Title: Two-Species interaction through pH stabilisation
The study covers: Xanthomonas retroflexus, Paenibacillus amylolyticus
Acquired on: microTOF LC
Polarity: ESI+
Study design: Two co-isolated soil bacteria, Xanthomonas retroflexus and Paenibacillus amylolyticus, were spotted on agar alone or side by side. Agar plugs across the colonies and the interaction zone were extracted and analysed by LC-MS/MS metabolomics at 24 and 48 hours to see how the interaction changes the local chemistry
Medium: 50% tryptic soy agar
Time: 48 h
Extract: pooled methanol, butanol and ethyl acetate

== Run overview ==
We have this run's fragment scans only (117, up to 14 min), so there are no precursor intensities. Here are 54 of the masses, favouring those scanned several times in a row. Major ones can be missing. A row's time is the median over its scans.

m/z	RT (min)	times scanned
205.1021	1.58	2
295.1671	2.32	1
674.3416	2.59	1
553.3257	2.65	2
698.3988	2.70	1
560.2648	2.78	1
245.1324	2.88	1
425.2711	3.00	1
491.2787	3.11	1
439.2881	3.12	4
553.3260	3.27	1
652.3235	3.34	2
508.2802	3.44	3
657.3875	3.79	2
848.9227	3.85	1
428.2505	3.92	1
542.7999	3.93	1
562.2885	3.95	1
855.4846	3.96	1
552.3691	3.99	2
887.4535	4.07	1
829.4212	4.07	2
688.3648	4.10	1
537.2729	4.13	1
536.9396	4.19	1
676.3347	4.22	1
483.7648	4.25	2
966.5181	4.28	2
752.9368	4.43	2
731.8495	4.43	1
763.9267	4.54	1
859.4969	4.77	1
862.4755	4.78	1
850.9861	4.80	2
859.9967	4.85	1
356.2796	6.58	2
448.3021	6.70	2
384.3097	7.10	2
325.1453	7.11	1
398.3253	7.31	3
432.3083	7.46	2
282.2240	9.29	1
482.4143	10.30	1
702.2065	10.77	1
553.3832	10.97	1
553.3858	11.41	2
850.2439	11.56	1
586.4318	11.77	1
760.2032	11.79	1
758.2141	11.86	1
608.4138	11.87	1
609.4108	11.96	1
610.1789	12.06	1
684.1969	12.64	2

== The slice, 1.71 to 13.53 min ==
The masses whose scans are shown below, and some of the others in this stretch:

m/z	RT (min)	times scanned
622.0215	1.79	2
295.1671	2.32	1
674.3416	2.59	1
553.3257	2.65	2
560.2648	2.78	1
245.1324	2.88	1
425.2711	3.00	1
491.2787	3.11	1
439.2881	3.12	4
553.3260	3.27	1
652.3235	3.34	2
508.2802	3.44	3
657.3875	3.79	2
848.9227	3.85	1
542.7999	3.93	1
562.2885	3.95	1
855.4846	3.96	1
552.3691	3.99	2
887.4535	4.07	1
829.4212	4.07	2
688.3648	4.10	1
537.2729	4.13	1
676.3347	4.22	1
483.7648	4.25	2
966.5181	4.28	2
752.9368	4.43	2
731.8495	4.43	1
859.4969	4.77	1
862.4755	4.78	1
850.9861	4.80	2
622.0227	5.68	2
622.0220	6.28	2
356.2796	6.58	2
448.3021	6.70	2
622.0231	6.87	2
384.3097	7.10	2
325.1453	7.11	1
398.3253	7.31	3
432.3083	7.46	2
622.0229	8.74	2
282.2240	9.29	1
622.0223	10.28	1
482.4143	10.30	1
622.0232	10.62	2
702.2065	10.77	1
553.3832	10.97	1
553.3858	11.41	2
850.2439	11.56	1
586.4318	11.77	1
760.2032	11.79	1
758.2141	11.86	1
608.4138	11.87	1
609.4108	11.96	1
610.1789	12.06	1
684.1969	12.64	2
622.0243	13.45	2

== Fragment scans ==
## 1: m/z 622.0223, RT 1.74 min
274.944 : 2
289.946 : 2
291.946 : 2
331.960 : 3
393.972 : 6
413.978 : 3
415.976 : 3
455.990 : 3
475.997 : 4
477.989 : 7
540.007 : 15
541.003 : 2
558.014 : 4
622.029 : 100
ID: Reads as inorganic or metal-containing ion. A better scan would help confirm this. (p = 0.69)

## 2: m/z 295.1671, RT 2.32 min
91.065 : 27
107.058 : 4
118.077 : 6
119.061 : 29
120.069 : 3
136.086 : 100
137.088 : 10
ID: [M+H]+ of C15H22N2O4; probably H-Tyr-Leu-OH, CC(C)CC(NC(=O)C(N)Cc1ccc(O)cc1)C(=O)O or a near isomer. A better scan would help confirm this. (p = 0.82).
Peak assignments:
119.061: C7H7N2+
Structure candidates for C15H22N2O4 [M+H]+, most likely first:
H-Tyr-Leu-OH, CC(C)CC(NC(=O)C(N)Cc1ccc(O)cc1)C(=O)O 0.33
H-Tyr-Ile-OH, CCC(C)C(NC(=O)C(N)Cc1ccc(O)cc1)C(=O)O 0.08
not listed 0.59

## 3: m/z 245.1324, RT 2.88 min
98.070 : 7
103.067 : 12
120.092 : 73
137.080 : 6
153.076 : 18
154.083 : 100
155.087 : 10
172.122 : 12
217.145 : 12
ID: Best ion formula, uncertain: C19H17+. Possibly formed in the source. Some main peaks are unassigned, so the spectrum may be mixed.

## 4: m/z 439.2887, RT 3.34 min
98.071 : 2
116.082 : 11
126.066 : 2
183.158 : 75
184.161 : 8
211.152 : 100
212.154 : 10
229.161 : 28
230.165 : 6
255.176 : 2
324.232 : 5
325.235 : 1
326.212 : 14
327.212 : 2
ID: Best ion formula, uncertain: C22H39N4O5+. A better scan would help confirm this. Some main peaks are unassigned, so the spectrum may be mixed.

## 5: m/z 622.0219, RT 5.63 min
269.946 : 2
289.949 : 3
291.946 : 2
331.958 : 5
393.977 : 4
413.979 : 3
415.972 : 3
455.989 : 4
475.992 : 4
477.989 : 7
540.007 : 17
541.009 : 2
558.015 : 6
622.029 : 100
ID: Reads as inorganic or metal-containing ion. A better scan would help confirm this. (p = 0.61)

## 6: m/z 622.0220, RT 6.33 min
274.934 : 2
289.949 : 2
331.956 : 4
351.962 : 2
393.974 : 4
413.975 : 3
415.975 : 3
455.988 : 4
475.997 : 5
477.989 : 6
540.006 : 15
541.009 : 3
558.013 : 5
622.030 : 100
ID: Reads as inorganic or metal-containing ion. A better scan would help confirm this. (p = 0.74)

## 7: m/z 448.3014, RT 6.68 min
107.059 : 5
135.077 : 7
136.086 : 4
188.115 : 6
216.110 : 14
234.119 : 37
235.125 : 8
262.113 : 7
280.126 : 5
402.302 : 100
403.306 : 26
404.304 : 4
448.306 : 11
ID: Best ion formula, uncertain: C26H42NO5+. (p = 0.72).
Peak assignments:
448.306: C26H42NO5+ (precursor)
402.302: C25H40NO3+ (CH2O2 lost)

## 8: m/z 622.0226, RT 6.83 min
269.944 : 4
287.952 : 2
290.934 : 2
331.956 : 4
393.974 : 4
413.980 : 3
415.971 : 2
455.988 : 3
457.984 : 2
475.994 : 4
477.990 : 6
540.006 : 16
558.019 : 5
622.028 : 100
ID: Reads as inorganic or metal-containing ion. A better scan would help confirm this. (p = 0.71)

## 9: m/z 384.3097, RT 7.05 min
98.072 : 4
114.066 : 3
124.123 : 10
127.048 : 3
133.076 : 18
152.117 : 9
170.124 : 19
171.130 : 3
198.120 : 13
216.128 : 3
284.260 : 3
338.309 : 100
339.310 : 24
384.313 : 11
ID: Best ion formula, uncertain: C22H42NO4+. A better scan would help confirm this. (p = 0.80).
Peak assignments:
384.313: C22H42NO4+ (precursor)
338.309: C21H40NO2+ (CH2O2 lost)

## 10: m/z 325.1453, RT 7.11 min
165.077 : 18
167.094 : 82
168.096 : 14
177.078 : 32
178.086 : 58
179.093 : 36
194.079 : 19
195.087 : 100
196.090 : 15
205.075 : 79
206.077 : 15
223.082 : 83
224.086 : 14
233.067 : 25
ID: Best ion formula, uncertain: C20H21O4+. A better scan would help confirm this. Some main peaks are unassigned, so the spectrum may be mixed.

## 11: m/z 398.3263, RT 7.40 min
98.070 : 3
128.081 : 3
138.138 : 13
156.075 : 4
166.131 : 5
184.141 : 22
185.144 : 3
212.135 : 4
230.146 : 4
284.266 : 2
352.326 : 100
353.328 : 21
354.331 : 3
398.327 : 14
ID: Best ion formula, uncertain: C23H44NO4+. (p = 0.61).
Peak assignments:
398.327: C23H44NO4+ (precursor)
352.326: C22H42NO2+ (CH2O2 lost)

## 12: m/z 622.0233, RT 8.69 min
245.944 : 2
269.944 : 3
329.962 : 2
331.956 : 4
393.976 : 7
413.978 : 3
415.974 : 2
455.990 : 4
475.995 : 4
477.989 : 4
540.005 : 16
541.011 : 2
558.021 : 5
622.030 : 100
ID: Reads as inorganic or metal-containing ion. A better scan would help confirm this. (p = 0.76)

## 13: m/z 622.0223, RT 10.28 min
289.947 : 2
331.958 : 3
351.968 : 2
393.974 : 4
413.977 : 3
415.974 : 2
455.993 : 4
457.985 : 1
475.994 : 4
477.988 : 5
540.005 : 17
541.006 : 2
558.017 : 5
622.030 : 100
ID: Reads as inorganic or metal-containing ion. A better scan would help confirm this. (p = 0.68)

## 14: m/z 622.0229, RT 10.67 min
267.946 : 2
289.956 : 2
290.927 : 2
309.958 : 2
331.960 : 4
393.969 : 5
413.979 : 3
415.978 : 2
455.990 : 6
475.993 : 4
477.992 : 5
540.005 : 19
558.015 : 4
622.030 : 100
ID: Reads as inorganic or metal-containing ion. A better scan would help confirm this. (p = 0.75)

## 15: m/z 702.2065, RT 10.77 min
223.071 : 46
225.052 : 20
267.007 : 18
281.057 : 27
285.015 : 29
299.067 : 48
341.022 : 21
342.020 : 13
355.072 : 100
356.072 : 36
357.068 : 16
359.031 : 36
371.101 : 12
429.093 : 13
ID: Reads as siloxane background ion. (p = 0.95)

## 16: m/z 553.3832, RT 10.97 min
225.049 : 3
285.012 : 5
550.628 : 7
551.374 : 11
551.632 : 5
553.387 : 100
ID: Reads as siloxane background ion. A better scan would help confirm this. (p = 0.93)

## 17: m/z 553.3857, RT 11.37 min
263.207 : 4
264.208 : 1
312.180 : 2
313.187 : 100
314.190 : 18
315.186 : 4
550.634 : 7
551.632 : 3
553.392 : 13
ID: Best ion formula, uncertain: C30H58NaO5S+. (p = 0.71).
Peak assignments:
553.392: C30H58NaO5S+ (precursor)
313.187: C17H29O3S+
263.207: C14H31O2S+
Structure candidates for C30H58O5S [M+Na]+, most likely first:
Didodecyl 3,3'-sulphinylbispropionate, CCCCCCCCCCCCOC(=O)CC[S+]([O-])CCC(=O)OCCCCCCCCCCCC 0.37
not listed 0.63

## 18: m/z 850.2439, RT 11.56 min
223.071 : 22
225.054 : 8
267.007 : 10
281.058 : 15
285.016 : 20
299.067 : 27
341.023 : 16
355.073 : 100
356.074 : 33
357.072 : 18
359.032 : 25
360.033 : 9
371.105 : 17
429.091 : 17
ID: Reads as siloxane background ion. (p = 0.95)

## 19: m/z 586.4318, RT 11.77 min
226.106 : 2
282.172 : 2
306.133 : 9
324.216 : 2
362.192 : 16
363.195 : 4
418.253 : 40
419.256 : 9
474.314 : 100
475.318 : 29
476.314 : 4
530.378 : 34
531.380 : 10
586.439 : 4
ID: Ion C36H61NO3P+, likely [M+H]+ of C36H60NO3P; structure open. (p = 0.82). Class: Benzene and substituted derivatives.
Peak assignments:
586.439: C36H61NO3P+ (precursor)
530.378: C32H53NO3P+ (C4H8 lost)
474.314: C28H45NO3P+
418.253: C24H37NO3P+
362.192: C20H29NO3P+
Structure candidates for C36H60NO3P [M+H]+, most likely first:
CCCCN(CCCC)P(=O)(Oc1ccc(C(C)(C)C)cc1C(C)(C)C)Oc1ccc(C(C)(C)C)cc1C(C)(C)C (in silico) 0.11
CC(C)(C)c1cc(C(C)(C)C)c(OP(N)(=O)Oc2c(C(C)(C)C)cc(C(C)(C)C)cc2C(C)(C)C)c(C(C)(C)C)c1 (in silico) 0.03
not listed 0.86

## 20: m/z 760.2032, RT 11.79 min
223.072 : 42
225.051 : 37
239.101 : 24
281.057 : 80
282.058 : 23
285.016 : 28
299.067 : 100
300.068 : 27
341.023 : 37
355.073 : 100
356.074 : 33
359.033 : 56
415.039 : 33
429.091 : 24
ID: Reads as siloxane background ion. A better scan would help confirm this. (p = 0.93)

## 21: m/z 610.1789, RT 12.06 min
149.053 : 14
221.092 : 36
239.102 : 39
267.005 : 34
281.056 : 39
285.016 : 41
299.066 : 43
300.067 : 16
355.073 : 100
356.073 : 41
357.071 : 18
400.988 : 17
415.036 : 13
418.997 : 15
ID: Reads as siloxane background ion. A better scan would help confirm this. (p = 0.79)

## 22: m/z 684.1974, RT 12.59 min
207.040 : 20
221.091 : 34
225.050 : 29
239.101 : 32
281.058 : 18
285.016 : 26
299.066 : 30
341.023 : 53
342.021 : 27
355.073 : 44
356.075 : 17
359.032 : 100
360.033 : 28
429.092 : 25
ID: Reads as siloxane background ion. A better scan would help confirm this. (p = 0.84)

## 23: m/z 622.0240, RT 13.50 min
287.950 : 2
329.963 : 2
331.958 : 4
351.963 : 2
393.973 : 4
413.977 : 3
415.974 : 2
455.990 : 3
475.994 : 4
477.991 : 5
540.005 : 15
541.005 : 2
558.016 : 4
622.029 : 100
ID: Reads as inorganic or metal-containing ion. A better scan would help confirm this. (p = 0.69)

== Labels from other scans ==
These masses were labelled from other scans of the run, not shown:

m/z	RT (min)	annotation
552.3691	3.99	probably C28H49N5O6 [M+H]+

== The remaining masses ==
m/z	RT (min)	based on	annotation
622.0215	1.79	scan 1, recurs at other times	probably an inorganic or metal-containing ion (perhaps background, or a peak's tail)
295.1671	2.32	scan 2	likely H-Tyr-Leu-OH or an isomer, C15H22N2O4 [M+H]+
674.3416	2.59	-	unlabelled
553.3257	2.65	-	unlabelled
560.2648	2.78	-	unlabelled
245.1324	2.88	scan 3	tentatively C19H17+ (the spectrum may be mixed)
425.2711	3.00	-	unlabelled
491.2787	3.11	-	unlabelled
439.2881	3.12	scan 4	tentatively C22H39N4O5+ (the spectrum may be mixed)
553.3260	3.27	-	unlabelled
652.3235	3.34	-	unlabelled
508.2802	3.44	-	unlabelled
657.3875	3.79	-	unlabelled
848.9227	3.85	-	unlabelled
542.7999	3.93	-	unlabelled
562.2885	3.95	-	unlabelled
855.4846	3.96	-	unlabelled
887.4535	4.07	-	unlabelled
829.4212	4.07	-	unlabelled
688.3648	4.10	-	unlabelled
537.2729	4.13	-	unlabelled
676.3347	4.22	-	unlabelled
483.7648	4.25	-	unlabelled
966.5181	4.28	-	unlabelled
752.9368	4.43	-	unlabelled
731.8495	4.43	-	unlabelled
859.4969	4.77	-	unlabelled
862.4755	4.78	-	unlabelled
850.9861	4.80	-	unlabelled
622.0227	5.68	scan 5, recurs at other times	probably an inorganic or metal-containing ion (perhaps background, or a peak's tail)
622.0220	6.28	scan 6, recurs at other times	probably an inorganic or metal-containing ion (perhaps background, or a peak's tail)
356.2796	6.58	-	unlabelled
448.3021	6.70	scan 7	tentatively C26H42NO5+
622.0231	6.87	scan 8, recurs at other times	probably an inorganic or metal-containing ion (perhaps background, or a peak's tail)
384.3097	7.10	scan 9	tentatively C22H42NO4+
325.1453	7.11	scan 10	tentatively C20H21O4+ (the spectrum may be mixed)
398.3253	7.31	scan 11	tentatively C23H44NO4+
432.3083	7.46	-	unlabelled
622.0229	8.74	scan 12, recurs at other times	probably an inorganic or metal-containing ion (perhaps background, or a peak's tail)
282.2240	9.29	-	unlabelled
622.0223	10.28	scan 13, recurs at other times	probably an inorganic or metal-containing ion (perhaps background, or a peak's tail)
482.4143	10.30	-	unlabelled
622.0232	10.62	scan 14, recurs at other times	probably an inorganic or metal-containing ion (perhaps background, or a peak's tail)
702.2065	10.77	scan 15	probably a siloxane background ion
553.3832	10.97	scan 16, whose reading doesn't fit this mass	unlabelled
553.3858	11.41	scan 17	tentatively C30H58NaO5S+
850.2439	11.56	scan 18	probably a siloxane background ion
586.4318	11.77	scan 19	probably C36H60NO3P [M+H]+
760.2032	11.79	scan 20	probably a siloxane background ion
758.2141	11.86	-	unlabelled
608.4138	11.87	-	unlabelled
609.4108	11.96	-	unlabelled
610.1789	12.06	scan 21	probably a siloxane background ion
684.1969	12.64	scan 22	probably a siloxane background ion
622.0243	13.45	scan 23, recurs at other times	probably an inorganic or metal-containing ion (perhaps background, or a peak's tail)